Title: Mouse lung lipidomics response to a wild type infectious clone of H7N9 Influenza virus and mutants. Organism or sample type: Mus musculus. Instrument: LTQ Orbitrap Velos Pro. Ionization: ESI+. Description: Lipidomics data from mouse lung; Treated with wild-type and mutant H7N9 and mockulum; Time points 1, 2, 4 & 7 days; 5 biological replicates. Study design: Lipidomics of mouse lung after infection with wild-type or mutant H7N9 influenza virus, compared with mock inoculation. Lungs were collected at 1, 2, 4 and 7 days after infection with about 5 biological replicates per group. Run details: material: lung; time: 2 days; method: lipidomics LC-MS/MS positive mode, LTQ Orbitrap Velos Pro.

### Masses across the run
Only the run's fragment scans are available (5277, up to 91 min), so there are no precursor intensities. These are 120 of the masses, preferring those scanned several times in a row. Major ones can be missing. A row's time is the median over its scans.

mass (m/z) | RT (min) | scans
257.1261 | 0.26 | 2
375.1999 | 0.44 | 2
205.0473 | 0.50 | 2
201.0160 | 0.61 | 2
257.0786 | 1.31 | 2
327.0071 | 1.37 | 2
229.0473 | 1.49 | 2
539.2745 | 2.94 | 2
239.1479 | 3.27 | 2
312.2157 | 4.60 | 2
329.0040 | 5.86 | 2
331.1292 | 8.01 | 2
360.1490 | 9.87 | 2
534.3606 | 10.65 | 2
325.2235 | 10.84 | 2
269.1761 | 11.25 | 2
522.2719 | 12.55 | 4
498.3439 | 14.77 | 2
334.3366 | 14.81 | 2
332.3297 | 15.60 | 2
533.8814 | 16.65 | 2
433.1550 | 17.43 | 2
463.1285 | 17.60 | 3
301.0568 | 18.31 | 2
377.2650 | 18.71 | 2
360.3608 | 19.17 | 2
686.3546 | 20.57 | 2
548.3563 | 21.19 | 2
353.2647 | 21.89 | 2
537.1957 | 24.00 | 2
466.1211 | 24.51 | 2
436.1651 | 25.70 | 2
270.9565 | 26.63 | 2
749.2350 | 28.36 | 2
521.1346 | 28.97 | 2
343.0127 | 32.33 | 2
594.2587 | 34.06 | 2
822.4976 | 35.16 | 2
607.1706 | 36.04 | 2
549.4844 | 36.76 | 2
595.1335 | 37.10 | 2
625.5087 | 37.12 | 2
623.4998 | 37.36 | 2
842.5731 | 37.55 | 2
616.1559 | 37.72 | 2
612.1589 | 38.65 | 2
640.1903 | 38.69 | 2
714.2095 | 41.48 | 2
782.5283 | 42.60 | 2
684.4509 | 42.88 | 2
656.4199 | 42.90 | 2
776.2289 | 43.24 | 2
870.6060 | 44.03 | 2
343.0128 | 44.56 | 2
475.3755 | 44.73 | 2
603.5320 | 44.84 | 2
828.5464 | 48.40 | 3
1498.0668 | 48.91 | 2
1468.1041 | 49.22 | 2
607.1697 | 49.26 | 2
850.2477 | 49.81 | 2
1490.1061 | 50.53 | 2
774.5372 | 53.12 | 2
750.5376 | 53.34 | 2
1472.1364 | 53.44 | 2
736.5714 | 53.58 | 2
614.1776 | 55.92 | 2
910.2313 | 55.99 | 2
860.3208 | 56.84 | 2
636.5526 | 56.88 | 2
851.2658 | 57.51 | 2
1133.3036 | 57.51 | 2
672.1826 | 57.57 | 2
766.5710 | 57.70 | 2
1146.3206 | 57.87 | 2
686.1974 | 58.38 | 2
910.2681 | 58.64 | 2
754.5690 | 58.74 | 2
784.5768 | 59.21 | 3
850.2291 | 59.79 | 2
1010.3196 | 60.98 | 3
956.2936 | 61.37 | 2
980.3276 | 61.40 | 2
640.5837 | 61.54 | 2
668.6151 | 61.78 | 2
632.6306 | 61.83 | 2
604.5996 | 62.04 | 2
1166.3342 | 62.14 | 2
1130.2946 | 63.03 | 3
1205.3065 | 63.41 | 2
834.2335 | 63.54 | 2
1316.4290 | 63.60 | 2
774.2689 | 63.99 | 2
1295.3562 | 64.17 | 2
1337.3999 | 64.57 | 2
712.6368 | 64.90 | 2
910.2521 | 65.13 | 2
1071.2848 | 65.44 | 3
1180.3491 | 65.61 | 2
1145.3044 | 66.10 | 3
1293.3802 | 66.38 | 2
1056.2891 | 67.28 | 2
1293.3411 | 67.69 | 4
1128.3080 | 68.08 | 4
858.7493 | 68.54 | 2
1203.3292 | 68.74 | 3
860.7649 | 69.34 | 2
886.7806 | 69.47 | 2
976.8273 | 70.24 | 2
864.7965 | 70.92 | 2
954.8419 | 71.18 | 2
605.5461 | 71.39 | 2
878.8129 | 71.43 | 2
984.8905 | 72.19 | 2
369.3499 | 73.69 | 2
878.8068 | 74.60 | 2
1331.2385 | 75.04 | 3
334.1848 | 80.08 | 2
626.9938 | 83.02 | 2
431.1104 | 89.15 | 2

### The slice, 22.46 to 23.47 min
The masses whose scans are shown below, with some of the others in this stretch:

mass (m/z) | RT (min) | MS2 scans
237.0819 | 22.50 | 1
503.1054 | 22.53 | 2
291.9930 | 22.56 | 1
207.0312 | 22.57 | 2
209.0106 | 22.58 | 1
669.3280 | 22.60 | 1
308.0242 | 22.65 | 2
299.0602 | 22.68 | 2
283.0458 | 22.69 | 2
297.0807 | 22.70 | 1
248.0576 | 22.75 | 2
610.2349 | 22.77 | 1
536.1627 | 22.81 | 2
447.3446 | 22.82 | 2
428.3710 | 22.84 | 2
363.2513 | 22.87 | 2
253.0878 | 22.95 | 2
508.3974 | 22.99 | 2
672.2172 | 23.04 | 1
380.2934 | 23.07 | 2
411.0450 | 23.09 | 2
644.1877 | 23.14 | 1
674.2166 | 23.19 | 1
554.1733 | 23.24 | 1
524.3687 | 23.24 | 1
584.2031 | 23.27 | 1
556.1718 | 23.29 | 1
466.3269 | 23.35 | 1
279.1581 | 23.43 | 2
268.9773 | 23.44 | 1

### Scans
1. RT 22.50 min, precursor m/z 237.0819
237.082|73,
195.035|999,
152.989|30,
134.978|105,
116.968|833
Likely inorganic or metal-containing ion. (p = 0.93)

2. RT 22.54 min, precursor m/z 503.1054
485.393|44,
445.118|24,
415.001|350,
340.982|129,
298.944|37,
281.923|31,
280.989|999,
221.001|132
Likely siloxane background ion. This scan alone may not settle the call. (p = 0.93)

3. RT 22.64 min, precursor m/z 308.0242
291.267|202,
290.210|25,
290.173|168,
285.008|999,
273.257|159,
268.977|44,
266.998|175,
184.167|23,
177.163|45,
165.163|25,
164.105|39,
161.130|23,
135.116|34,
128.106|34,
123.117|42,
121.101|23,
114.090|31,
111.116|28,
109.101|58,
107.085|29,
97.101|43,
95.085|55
Likely siloxane background ion. (p = 0.95)

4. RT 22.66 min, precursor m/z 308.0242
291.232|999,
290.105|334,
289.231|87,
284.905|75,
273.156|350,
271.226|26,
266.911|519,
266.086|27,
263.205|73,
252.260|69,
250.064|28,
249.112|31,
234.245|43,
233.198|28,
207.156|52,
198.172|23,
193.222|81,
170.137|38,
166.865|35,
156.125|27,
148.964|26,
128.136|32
Likely siloxane background ion. This scan alone may not settle the call. (p = 0.93)

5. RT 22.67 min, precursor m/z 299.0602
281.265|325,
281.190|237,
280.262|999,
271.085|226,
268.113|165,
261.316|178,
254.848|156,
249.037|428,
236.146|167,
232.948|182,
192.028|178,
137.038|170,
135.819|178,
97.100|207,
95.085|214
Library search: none. No formula scored well. By mass alone: 97.100 C7H13+, 95.085 C7H11+.

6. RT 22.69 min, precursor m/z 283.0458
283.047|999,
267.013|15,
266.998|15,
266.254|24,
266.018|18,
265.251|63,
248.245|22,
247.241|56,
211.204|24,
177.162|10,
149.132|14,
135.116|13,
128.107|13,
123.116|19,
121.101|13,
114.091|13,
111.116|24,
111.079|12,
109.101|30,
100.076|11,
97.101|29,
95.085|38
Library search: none. No formula scored well. By mass alone: 97.101 C7H13+, 95.085 C7H11+.

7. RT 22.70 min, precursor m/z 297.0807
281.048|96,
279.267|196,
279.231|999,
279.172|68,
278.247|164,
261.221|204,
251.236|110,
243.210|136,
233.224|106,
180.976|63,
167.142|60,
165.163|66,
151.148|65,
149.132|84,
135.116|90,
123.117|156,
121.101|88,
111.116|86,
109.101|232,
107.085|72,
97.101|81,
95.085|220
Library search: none. No formula scored well. By mass alone: 123.117 C9H15+, 121.101 C9H13+, 109.101 C8H13+, 95.085 C7H11+.

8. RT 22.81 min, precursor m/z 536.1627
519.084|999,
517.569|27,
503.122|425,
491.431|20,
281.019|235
Likely siloxane background ion. This scan alone may not settle the call. (p = 0.93)

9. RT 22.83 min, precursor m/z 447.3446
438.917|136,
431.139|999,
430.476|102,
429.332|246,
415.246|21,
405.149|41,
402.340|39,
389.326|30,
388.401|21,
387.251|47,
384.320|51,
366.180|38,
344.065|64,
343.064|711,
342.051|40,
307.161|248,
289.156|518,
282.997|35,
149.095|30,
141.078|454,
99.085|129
Ion formula probably C28H47O4+. This scan alone may not settle the call. Much of the strong signal is not assigned to this ion.

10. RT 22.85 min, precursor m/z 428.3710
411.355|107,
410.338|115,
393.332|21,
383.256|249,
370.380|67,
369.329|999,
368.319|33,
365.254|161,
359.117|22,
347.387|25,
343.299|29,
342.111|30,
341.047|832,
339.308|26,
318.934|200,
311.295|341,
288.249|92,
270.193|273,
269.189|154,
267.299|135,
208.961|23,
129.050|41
Ion formula probably C25H50NO4+. Much of the strong signal is not assigned to this ion.

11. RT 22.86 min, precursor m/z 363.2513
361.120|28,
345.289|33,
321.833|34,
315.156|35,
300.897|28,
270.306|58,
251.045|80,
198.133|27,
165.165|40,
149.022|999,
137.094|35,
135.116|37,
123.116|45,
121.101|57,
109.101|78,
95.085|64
Tentatively Diheptyl phthalate, CCCCCCCOC(=O)c1ccccc1C(=O)OCCCCCCC or a related isomer (C22H34O4, [M+H]+). (p = 0.53).
Peak assignments: m/z 95.085 C7H11+ | m/z 109.101 C8H13+ | m/z 121.101 C9H13+ | m/z 123.116 C9H15+ | m/z 149.022 C8H5O3+

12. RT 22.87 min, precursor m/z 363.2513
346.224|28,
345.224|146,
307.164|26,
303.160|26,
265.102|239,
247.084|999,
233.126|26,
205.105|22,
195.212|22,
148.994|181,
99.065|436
Composition C22H35O4+; not identified further. This scan alone may not settle the call. Much of the strong signal is not assigned to this ion.

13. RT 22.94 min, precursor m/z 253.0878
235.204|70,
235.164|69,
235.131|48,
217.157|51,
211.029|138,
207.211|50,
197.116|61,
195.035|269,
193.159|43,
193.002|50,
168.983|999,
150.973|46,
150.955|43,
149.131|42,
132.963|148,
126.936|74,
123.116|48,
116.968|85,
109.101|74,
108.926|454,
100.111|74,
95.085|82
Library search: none. No formula scored well. By mass alone: 109.101 C8H13+, 95.085 C7H11+.

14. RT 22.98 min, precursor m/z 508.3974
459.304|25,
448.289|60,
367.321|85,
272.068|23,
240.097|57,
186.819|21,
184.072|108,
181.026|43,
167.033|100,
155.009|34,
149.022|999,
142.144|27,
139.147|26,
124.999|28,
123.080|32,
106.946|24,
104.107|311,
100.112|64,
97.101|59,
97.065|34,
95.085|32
Ion formula probably C30H54NO5+. This scan alone may not settle the call. (p = 0.62).
Peak assignments: m/z 97.101 C7H13+ | m/z 100.112 C6H14N+ | m/z 104.107 C5H14NO+ | m/z 149.022 C8H5O3+ | m/z 167.033 C8H7O4+ | m/z 367.321 C23H43O3+

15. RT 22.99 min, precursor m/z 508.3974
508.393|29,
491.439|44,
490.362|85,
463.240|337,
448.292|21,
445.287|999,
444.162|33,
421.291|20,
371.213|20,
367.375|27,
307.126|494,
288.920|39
Ion formula probably C30H54NO5+. This scan alone may not settle the call. Much of the strong signal is not assigned to this ion.

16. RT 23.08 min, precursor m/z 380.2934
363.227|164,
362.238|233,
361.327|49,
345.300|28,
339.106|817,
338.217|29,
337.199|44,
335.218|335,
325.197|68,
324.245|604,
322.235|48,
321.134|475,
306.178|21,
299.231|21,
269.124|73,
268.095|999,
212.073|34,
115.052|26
Composition C26H38NO+; not identified further. This scan alone may not settle the call. Much of the strong signal is not assigned to this ion.

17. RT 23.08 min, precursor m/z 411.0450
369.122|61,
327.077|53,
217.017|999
Likely inorganic or metal-containing ion. This scan alone may not settle the call. (p = 0.77)

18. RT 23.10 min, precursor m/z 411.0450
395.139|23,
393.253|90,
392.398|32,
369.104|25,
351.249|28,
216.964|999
Likely inorganic or metal-containing ion. This scan alone may not settle the call. (p = 0.77)

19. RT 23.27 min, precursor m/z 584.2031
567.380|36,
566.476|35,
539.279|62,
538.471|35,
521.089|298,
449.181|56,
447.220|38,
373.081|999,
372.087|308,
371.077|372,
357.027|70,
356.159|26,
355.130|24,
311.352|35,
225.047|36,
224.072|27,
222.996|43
Tentatively CC1(C)COC(=O)CN1CC=CC(=O)Nc1cc2c(Nc3ccc(F)c(Cl)c3)ncnc2cc1OCC1CCCO1 or a related isomer (C29H31ClFN5O5, [M+H]+). (p = 0.50).
Peak assignments: m/z 357.027 C17H10ClN2O5+

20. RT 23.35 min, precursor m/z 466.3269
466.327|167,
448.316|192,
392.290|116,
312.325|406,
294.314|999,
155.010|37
Ion C23H49NO6P+, likely [M+H]+ of C23H48NO6P; structure open. (p = 0.98). Likely class: Glycerophospholipids.
Peak assignments: m/z 294.314 C20H40N+ | m/z 312.325 C20H42NO+ | m/z 392.290 C20H43NO4P+ | m/z 448.316 C23H47NO5P+ | m/z 466.327 C23H49NO6P+ precursor

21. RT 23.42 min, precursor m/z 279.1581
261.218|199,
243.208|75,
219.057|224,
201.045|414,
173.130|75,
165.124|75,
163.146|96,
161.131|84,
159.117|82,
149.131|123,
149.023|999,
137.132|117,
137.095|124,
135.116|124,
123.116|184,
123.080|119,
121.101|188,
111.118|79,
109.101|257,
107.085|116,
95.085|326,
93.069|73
Ion C16H23O4+, likely [M+H]+ of C16H22O4; structure open. (p = 0.98). Likely class: Benzene and substituted derivatives.
Peak assignments: m/z 93.069 C7H9+ | m/z 95.085 C7H11+ | m/z 107.085 C8H11+ | m/z 109.101 C8H13+ | m/z 121.101 C9H13+ | m/z 123.080 C8H11O+ | m/z 123.116 C9H15+ | m/z 135.116 C10H15+ | m/z 137.095 C9H13O+ | m/z 137.132 C10H17+ | m/z 149.023 C8H5O3+ | m/z 159.117 C12H15+

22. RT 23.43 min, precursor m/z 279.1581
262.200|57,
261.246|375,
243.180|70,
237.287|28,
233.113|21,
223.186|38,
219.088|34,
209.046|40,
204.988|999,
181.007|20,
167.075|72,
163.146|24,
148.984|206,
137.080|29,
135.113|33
Composition C16H23O4+; not identified further. This scan alone may not settle the call. Much of the strong signal is not assigned to this ion.

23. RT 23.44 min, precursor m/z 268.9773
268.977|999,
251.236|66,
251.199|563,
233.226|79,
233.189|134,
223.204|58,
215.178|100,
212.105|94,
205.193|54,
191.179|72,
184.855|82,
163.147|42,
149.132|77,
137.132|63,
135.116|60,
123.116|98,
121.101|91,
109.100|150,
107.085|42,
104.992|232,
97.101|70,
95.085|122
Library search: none. No formula scored well.

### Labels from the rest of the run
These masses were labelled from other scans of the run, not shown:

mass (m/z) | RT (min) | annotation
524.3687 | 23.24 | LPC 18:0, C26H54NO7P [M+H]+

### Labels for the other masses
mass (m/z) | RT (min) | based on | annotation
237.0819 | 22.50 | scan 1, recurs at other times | probably an inorganic or metal-containing ion (perhaps background, or a peak's tail)
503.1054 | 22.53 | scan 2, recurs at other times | probably a siloxane background ion (perhaps background, or a peak's tail)
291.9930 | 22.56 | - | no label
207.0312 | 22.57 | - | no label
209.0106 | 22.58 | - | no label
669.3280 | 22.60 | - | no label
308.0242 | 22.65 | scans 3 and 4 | probably a siloxane background ion
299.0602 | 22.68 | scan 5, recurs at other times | no label (perhaps background, or a peak's tail)
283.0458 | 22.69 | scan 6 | no label
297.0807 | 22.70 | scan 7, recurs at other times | no label (perhaps background, or a peak's tail)
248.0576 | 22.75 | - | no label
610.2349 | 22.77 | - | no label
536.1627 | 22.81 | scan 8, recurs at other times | probably a siloxane background ion (perhaps background, or a peak's tail)
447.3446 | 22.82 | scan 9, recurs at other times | tentatively C28H47O4+ (the spectrum may be mixed) (perhaps background, or a peak's tail)
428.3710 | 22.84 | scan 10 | tentatively C25H50NO4+ (the spectrum may be mixed)
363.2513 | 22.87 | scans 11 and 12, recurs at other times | tentatively Diheptyl phthalate or an isomer, C22H34O4 [M+H]+, usually a lab contaminant (perhaps background, or a peak's tail)
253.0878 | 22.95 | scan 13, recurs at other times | no label (perhaps background, or a peak's tail)
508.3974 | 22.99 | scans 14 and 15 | tentatively C30H54NO5+
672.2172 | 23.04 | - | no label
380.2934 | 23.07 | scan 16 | probably C26H38NO+ (the spectrum may be mixed)
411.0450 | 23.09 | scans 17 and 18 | probably an inorganic or metal-containing ion
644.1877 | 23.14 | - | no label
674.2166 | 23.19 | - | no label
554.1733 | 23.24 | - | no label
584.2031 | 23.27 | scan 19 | tentatively CC1(C)COC(=O)CN1CC=CC(=O)Nc1cc2c(Nc3ccc(F)c(Cl)c3)ncnc2cc1OCC1CCCO1 or an isomer, C29H31ClFN5O5 [M+H]+
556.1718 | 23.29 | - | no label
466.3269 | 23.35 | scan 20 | probably C23H48NO6P [M+H]+
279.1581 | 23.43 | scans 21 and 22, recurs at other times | probably C16H22O4 [M+H]+ (perhaps background, or a peak's tail)
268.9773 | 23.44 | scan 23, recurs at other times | no label (perhaps background, or a peak's tail)